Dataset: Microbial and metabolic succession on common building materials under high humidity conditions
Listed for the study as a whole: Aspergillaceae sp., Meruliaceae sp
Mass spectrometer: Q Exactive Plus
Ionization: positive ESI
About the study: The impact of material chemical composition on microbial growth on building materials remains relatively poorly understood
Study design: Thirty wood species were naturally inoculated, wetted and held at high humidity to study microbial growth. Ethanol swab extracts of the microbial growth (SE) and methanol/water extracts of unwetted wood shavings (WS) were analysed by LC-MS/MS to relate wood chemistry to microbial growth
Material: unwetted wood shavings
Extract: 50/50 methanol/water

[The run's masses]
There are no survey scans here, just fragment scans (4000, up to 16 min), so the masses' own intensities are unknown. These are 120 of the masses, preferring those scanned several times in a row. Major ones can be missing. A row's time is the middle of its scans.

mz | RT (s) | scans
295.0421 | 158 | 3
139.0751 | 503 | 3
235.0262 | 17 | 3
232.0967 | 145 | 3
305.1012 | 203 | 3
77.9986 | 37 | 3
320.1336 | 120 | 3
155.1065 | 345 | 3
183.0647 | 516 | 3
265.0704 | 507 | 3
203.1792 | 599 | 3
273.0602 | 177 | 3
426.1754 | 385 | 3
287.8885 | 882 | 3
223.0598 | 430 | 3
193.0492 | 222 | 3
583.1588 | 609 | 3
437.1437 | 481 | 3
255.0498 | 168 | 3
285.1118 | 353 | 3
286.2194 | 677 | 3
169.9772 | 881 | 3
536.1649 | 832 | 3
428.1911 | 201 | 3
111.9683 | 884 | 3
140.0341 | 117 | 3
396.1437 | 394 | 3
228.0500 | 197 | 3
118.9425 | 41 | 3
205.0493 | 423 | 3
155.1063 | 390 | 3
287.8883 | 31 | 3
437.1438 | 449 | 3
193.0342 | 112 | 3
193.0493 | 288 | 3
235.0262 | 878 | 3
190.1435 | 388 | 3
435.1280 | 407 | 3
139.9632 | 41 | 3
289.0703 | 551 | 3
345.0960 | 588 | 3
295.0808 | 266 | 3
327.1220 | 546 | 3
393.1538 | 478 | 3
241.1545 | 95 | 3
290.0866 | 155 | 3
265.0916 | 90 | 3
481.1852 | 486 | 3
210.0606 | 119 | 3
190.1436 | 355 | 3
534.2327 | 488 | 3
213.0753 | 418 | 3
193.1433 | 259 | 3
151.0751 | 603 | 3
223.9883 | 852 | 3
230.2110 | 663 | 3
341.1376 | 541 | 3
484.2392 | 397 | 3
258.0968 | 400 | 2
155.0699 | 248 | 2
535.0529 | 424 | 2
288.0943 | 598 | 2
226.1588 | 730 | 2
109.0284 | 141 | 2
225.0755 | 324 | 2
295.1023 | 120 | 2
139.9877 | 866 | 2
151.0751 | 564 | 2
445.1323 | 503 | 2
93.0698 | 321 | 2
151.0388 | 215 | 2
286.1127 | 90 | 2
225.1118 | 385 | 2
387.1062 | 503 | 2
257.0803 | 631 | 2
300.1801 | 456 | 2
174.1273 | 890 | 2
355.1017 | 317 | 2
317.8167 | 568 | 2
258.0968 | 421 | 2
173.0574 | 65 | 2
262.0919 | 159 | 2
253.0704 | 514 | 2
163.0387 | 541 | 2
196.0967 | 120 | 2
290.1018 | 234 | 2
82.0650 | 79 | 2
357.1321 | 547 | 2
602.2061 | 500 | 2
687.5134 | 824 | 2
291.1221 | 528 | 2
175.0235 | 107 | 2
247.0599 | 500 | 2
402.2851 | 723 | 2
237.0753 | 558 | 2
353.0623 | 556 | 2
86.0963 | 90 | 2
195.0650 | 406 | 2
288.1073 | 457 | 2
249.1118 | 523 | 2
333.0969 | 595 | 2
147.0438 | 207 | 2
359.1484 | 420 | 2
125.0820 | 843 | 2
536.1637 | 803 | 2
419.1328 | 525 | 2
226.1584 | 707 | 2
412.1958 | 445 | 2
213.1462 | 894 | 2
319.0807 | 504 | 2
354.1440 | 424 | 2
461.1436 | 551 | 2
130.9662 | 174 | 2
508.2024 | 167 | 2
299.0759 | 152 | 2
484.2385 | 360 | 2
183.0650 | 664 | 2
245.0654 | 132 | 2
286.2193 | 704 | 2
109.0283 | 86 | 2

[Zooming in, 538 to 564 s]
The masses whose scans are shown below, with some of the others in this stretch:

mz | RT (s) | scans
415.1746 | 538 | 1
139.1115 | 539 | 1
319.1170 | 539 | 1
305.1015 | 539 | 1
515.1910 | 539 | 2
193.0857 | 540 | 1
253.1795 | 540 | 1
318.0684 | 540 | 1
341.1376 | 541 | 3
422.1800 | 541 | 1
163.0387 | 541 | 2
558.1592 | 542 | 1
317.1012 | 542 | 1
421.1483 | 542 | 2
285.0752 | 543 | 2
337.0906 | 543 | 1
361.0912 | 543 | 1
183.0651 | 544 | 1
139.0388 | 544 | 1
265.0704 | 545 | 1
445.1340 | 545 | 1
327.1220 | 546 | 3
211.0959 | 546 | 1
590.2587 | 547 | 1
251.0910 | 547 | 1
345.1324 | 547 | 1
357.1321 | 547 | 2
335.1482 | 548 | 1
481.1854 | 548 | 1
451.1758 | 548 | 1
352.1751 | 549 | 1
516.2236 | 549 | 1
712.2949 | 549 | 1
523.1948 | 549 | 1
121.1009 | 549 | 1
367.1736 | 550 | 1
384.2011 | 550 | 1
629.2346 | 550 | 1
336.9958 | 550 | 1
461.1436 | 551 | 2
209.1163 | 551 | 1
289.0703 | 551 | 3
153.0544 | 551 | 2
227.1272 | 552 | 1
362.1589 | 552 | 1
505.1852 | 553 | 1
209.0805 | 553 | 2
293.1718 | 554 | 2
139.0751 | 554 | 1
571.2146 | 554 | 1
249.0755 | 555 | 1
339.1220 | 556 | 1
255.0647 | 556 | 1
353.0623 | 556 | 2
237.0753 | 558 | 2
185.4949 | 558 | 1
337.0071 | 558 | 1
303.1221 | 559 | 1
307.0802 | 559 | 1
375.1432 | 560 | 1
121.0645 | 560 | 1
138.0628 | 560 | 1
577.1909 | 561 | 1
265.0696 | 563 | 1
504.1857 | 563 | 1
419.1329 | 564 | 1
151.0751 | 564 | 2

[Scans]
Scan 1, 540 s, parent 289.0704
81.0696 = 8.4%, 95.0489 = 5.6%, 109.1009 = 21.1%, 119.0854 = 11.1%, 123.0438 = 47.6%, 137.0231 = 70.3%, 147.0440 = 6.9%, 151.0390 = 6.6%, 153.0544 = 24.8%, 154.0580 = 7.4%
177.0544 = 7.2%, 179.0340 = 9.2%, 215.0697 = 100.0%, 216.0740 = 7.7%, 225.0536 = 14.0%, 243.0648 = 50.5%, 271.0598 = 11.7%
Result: Neutral losses: H2O to 271.0598, CH2O2 to 243.0648, CH2O2 + H2O to 225.0536, C2H2O3 to 215.0697. Tentatively Fustin, O=C1c2ccc(O)cc2OC(c2ccc(O)c(O)c2)C1O or a related isomer (C15H12O6, [M+H]+).
Possible structures for C15H12O6 [M+H]+ (probability):
Fustin, O=C1c2ccc(O)cc2OC(c2ccc(O)c(O)c2)C1O: 0.44
O=C1c2ccc(O)cc2OC(c2cccc(O)c2O)C1O: 0.04
O=C1c2cc(O)ccc2OC(c2cccc(O)c2O)C1O: 0.04
O=C1c2ccc(O)cc2OC1(O)Cc1ccc(O)c(O)c1: 0.04
something else: 0.44

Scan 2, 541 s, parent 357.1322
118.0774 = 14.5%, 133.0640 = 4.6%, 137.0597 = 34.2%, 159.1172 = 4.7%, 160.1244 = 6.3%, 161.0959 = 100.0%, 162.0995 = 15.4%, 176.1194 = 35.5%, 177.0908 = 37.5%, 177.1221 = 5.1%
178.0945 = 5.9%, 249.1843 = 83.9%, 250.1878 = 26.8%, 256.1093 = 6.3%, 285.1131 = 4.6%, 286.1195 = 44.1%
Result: The ion is C20H21O6+.
Possible structures (probability):
Pluviatilol, COc1cc(C2OCC3C(c4ccc5c(c4)OCO5)OCC23)ccc1O as [M+H]+: 0.08
6-hydroxypinoresinol, COc1cc(C2OCC3C2COC3(O)c2ccc(O)c(OC)c2)ccc1O as [M+H-H2O]+: 0.04
Balanophonin, COc1cc(C2Oc3c(OC)cc(C=CC=O)cc3C2CO)ccc1O as [M+H]+: 0.04
something else: 0.84

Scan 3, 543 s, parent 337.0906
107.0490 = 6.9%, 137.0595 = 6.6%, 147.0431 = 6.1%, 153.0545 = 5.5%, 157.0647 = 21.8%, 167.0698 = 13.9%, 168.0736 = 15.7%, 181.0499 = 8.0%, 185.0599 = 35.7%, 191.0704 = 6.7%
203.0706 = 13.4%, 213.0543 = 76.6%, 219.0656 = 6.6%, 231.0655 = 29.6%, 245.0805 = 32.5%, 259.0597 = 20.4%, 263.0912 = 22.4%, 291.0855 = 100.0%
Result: Neutral losses: CH2O2 to 291.0855, C2H2O3 to 263.0912. Tentative composition C16H17O8+.

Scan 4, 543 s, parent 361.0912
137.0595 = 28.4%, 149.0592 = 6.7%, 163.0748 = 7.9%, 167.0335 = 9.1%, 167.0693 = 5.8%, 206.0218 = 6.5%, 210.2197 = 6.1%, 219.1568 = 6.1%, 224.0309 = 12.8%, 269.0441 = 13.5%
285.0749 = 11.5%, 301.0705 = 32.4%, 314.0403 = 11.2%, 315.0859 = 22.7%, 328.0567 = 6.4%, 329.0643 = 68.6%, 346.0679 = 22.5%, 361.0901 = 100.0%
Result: The ion is C18H17O8+.

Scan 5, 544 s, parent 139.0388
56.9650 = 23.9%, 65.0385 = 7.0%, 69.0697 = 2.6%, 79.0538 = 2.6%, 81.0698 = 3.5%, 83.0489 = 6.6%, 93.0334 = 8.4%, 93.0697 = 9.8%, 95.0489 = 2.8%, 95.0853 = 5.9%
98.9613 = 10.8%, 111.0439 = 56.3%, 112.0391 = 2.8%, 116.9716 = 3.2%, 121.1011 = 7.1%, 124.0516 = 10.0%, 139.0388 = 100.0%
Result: Assigned ions: 111.0439 C6H7O2+, 93.0334 C6H5O+, 83.0489 C5H7O+, 65.0385 C5H5+. The ion is C7H7O3+. Possibly formed in the source.

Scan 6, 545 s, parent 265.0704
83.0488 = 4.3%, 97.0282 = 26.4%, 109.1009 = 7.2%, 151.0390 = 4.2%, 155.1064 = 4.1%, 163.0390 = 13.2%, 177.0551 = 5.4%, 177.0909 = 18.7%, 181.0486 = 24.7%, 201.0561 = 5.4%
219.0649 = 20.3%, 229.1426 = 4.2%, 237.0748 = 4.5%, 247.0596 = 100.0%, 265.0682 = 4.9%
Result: The ion is C13H13O6+.

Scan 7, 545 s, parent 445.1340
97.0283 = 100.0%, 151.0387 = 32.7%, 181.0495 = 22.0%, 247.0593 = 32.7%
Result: Tentative composition C19H25O12+. Likely class: Tannins.

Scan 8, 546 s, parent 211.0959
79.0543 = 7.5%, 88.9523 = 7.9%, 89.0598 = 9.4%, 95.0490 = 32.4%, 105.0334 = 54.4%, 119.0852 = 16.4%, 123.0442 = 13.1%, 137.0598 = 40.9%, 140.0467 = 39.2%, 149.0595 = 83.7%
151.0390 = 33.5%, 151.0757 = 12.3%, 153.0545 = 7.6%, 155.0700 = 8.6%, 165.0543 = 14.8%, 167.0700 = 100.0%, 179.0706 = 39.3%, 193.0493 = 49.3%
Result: Likely formula C11H14O4 ([M+H]+, ion C11H15O4+).
Possible structures for C11H14O4 [M+H]+ (probability):
Sinapyl alcohol, COc1cc(C=CCO)cc(OC)c1O: 0.22
2-(2-Hydroxyethoxy)ethyl benzoate, O=C(OCCOCCO)c1ccccc1: 0.04
something else: 0.74

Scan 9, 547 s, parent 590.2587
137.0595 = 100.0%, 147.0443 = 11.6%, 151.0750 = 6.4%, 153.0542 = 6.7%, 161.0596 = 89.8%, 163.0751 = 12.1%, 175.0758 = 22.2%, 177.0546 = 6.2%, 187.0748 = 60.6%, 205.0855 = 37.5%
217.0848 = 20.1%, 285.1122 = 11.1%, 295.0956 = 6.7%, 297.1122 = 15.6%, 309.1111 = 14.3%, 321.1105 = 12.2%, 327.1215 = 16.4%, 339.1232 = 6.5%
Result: Tentative composition C30H40NO11+.

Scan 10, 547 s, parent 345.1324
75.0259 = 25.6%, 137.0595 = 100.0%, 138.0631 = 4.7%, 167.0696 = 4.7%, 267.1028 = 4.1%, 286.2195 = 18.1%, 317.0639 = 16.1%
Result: Fragment formulas: 167.0696 C9H11O3+, 137.0595 C8H9O2+. Likely formula C19H20O6 ([M+H]+, ion C19H21O6+).

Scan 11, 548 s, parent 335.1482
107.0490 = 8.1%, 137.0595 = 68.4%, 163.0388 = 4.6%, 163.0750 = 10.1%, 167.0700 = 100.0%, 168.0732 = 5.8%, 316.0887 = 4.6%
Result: Likely formula C18H22O6 ([M+H]+, ion C18H23O6+).
Possible structures for C18H22O6 [M+H]+ (probability):
COc1cc(O)c(CC(O)Cc2ccc(O)c(OC)c2)c(OC)c1: 0.10
something else: 0.90

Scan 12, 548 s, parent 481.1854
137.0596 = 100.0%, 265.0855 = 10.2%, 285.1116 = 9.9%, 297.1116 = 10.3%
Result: Peaks explained: 297.1116 C18H17O4+, 265.0855 C17H13O3+, 137.0596 C8H9O2+. Tentative composition C27H29O8+.

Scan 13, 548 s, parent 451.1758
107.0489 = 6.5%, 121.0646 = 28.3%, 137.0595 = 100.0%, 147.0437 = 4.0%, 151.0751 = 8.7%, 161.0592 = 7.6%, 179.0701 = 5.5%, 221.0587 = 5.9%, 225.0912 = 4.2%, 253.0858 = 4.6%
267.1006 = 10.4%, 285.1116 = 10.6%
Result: Fragments: 285.1116 C17H17O4+, 267.1006 C17H15O3+, 161.0592 C10H9O2+, 151.0751 C9H11O2+, 137.0595 C8H9O2+, 121.0646 C8H9O+. Likely formula C26H26O7 ([M+H]+, ion C26H27O7+).
Possible structures for C26H26O7 [M+H]+ (probability):
COc1cc(C2Oc3cc(OCCO)c4c(c3CC2O)CCc2cc(O)ccc2-4)ccc1O: 0.30
something else: 0.70

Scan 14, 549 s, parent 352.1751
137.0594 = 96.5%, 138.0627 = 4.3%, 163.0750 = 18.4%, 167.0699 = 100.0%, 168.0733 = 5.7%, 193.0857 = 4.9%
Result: Comes out with scan 11, and the two masses fit one molecule, C18H22O6, as [M+H]+ there and [M+NH4]+ here. The ion is then C18H26NO6+.
Possible structures for C18H22O6 [M+NH4]+ (probability):
COc1cc(O)c(CC(O)Cc2ccc(O)c(OC)c2)c(OC)c1: 0.45
something else: 0.55

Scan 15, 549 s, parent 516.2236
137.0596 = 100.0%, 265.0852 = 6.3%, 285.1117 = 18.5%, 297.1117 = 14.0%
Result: Likely formula C27H30O9 ([M+NH4]+, ion C27H34NO9+).
Possible structures for C27H30O9 [M+NH4]+ (probability):
COc1cc(C(CO)C(O)c2cc(OC)c3c(c2)C(CO)C(c2ccc(O)c(OC)c2)O3)ccc1O: 0.45
something else: 0.55

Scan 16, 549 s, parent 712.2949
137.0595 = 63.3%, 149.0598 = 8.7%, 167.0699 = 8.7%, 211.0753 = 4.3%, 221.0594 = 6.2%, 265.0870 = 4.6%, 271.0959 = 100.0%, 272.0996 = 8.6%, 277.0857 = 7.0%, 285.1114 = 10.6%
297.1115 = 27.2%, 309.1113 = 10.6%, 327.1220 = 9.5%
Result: Likely formula C37H42O13 ([M+NH4]+, ion C37H46NO13+).

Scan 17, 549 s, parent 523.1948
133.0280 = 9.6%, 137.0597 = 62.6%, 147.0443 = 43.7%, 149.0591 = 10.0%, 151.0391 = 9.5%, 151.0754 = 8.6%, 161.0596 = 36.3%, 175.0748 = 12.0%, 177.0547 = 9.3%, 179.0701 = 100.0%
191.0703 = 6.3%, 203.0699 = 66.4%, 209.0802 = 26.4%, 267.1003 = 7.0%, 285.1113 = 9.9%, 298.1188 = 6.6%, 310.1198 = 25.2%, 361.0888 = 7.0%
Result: Tentative composition C29H31O9+. A better scan would help confirm this.

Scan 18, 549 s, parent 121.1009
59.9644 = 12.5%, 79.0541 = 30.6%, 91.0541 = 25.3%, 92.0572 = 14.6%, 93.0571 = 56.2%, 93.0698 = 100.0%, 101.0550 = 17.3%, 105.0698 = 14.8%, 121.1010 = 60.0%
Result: Fragment formulas: 105.0698 C8H9+, 93.0698 C7H9+, 91.0541 C7H7+, 79.0541 C6H7+. The ion is C9H13+.

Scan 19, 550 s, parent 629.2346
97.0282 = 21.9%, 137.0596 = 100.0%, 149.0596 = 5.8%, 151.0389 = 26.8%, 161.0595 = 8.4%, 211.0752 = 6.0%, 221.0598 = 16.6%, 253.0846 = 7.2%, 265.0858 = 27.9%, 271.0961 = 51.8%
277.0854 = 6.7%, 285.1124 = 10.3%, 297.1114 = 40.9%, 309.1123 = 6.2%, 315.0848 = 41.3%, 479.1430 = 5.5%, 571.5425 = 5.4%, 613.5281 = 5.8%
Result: Small ions: 97.0282 C5H5O2+. Ranked ion formulas (unconfirmed): C34H38NaO10+ 0.08. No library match.

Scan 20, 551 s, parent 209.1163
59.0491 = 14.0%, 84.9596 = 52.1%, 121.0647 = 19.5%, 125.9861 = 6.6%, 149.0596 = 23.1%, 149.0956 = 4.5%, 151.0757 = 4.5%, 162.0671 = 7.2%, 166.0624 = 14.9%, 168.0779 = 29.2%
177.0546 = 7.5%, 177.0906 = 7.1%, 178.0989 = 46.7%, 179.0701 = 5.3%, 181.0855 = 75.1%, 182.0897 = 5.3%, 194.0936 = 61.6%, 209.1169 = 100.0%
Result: Peaks explained: 181.0855 C10H13O3+, 149.0596 C9H9O2+, 121.0647 C8H9O+, 59.0491 C3H7O+. The ion is C12H17O3+.
Possible structures (probability):
alpha-Asarone, CC=Cc1cc(OC)c(OC)cc1OC as [M+H]+: 0.05
Isoelemicin, CC=Cc1cc(OC)c(OC)c(OC)c1 as [M+H]+: 0.05
1-(3,4,5-trimethoxyphenyl)propan-2-ol, COc1cc(CC(C)O)cc(OC)c1OC as [M+H-H2O]+ (in silico): 0.03
something else: 0.87

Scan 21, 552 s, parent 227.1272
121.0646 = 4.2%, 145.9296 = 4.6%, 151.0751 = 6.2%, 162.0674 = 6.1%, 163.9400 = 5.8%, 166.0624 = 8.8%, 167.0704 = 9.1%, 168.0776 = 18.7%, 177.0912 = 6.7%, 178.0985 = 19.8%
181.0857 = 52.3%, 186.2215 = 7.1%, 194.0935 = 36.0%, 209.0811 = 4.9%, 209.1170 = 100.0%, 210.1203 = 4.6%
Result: Fragment formulas: 209.1170 C12H17O3+, 181.0857 C10H13O3+, 167.0704 C9H11O3+. Likely formula C12H18O4 ([M+H]+, ion C12H19O4+).
Possible structures for C12H18O4 [M+H]+ (probability):
3-(3,4,5-trimethoxyphenyl)propan-1-ol, COc1cc(CCCO)cc(OC)c1OC: 0.15
something else: 0.85

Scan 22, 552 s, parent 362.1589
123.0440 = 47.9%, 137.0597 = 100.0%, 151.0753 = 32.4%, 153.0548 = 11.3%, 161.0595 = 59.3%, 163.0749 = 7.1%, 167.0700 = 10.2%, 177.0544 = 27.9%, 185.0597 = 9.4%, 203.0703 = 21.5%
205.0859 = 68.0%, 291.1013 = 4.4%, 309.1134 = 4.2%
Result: Likely formula C19H20O6 ([M+NH4]+, ion C19H24NO6+).

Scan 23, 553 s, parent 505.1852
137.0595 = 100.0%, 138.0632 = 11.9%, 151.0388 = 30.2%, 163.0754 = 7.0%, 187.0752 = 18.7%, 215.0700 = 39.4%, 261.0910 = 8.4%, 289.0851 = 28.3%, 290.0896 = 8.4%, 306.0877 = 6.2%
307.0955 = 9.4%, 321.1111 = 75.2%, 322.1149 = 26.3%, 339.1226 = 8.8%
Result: Likely formula C29H28O8 ([M+H]+, ion C29H29O8+).

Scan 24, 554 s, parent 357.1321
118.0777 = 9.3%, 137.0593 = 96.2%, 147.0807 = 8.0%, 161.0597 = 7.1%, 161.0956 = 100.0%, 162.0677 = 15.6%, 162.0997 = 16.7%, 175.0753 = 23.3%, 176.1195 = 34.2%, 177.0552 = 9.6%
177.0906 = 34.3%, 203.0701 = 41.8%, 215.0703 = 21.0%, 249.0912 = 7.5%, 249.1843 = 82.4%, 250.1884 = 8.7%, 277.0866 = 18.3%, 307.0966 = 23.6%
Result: Fragments: 307.0966 C19H15O4+, 203.0701 C12H11O3+, 177.0906 C11H13O2+, 175.0753 C11H11O2+, 161.0956 C11H13O+, 137.0593 C8H9O2+. The ion is C20H21O6+.
Possible structures (probability):
Pluviatilol, COc1cc(C2OCC3C(c4ccc5c(c4)OCO5)OCC23)ccc1O as [M+H]+: 0.08
6-hydroxypinoresinol, COc1cc(C2OCC3C2COC3(O)c2ccc(O)c(OC)c2)ccc1O as [M+H-H2O]+: 0.04
Balanophonin, COc1cc(C2Oc3c(OC)cc(C=CC=O)cc3C2CO)ccc1O as [M+H]+: 0.04
something else: 0.84

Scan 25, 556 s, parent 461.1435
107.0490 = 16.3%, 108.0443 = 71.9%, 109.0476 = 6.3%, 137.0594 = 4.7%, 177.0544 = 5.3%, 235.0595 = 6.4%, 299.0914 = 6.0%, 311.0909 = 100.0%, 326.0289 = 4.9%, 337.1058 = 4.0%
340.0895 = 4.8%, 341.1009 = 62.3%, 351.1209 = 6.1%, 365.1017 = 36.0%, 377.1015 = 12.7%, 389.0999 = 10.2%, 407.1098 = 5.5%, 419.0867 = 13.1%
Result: Fragments: 341.1009 C19H17O6+, 311.0909 C18H15O5+. Likely formula C23H24O10 ([M+H]+, ion C23H25O10+).

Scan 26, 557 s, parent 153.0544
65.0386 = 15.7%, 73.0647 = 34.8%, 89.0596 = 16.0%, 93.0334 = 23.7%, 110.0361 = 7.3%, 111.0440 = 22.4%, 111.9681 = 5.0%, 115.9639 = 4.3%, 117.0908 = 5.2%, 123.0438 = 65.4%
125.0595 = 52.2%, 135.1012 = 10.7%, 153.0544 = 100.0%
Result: The ion is C8H9O3+. Possibly formed in the source.

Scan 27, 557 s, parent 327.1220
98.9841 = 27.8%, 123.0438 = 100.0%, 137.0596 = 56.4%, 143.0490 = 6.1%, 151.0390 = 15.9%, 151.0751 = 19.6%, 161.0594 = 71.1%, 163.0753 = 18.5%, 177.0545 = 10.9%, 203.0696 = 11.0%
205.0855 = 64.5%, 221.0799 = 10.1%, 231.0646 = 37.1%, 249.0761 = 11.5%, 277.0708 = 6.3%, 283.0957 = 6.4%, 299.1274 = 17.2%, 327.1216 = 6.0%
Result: Tentative composition C19H19O5+.

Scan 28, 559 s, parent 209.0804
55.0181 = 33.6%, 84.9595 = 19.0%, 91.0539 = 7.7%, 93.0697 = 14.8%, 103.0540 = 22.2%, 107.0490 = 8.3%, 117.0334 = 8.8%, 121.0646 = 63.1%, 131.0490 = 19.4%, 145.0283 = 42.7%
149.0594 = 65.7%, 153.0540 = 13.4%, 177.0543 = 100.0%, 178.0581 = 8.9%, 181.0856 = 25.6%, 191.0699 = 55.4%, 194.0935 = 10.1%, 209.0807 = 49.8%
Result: Level 3: C11H12O4 | [M+H]+ | Sinapaldehyde or isomer | c1c(C=CC=O)cc(OC)c(O)c1OC. Belongs to Phenols.

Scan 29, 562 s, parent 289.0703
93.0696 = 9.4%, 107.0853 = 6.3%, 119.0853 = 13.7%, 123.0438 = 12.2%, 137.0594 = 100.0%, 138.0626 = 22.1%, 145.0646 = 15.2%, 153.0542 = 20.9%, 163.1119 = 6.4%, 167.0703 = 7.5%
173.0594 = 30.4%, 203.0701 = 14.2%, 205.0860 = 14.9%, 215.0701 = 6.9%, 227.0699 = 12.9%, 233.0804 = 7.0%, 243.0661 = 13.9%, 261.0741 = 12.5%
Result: Assigned product ions: 173.0594 C11H9O2+, 137.0594 C8H9O2+. Likely formula C15H12O6 ([M+H]+, ion C15H13O6+).

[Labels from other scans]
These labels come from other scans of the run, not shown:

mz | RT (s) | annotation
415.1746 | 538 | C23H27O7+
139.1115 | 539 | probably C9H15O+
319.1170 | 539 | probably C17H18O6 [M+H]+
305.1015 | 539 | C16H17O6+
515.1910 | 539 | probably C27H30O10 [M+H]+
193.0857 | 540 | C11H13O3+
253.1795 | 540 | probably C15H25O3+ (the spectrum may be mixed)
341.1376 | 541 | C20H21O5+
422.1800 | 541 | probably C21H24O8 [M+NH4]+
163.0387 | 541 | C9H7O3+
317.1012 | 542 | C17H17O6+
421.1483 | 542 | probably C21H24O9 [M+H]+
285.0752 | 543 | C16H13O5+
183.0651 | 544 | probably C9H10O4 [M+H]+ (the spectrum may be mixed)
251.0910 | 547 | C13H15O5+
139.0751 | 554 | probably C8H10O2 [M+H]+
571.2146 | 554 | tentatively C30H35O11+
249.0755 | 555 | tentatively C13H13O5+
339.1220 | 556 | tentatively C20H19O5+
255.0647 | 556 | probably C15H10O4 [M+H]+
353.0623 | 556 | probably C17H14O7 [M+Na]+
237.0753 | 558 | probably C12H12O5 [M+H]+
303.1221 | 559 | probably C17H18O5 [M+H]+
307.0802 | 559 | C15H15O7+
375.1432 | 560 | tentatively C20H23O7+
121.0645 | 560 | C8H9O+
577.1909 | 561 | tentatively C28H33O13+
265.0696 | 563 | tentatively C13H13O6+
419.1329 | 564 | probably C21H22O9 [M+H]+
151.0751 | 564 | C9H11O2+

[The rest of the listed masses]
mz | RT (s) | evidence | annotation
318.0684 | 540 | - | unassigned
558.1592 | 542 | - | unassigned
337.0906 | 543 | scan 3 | tentatively C16H17O8+
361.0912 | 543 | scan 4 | C18H17O8+
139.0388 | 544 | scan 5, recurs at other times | C7H7O3+ (perhaps background, or a peak's tail)
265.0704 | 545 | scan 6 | C13H13O6+
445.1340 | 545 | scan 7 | tentatively C19H25O12+
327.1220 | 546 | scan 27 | tentatively C19H19O5+
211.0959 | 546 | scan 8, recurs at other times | probably C11H14O4 [M+H]+ (perhaps background, or a peak's tail)
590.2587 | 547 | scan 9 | tentatively C30H40NO11+
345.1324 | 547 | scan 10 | probably C19H20O6 [M+H]+
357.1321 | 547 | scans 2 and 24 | C20H21O6+
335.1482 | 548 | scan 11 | probably C18H22O6 [M+H]+
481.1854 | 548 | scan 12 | tentatively C27H29O8+
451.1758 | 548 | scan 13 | probably C26H26O7 [M+H]+
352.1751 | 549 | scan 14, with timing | probably [M+NH4]+ of the molecule that gives 335.1482 (C18H22O6)
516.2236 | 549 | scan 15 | probably C27H30O9 [M+NH4]+
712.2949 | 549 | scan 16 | probably C37H42O13 [M+NH4]+
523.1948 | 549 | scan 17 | tentatively C29H31O9+
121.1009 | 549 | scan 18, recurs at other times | C9H13+ (perhaps background, or a peak's tail)
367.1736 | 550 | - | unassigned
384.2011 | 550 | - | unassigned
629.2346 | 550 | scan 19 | unassigned
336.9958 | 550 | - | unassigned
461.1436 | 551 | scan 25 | probably C23H24O10 [M+H]+
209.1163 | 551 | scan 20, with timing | probably [M+H-H2O]+ of the molecule that gives 227.1272 (C12H18O4)
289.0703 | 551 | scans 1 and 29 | tentatively Fustin or an isomer, C15H12O6 [M+H]+
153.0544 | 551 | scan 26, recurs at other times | C8H9O3+ (perhaps background, or a peak's tail)
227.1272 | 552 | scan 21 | probably C12H18O4 [M+H]+
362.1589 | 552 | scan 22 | probably C19H20O6 [M+NH4]+
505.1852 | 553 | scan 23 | probably C29H28O8 [M+H]+
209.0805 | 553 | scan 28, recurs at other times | tentatively Sinapaldehyde or an isomer, C11H12O4 [M+H]+ (perhaps background, or a peak's tail)
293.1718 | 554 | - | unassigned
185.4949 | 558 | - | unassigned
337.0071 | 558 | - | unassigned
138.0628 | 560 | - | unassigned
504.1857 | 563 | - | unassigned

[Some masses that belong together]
- At 548 s, 2 masses probably come from one molecule, C18H22O6: 335.1482 [M+H]+ and 352.1751 [M+NH4]+.
- At 552 s, 2 masses probably come from one molecule, C12H18O4: 227.1272 [M+H]+ and 209.1163 [M+H-H2O]+.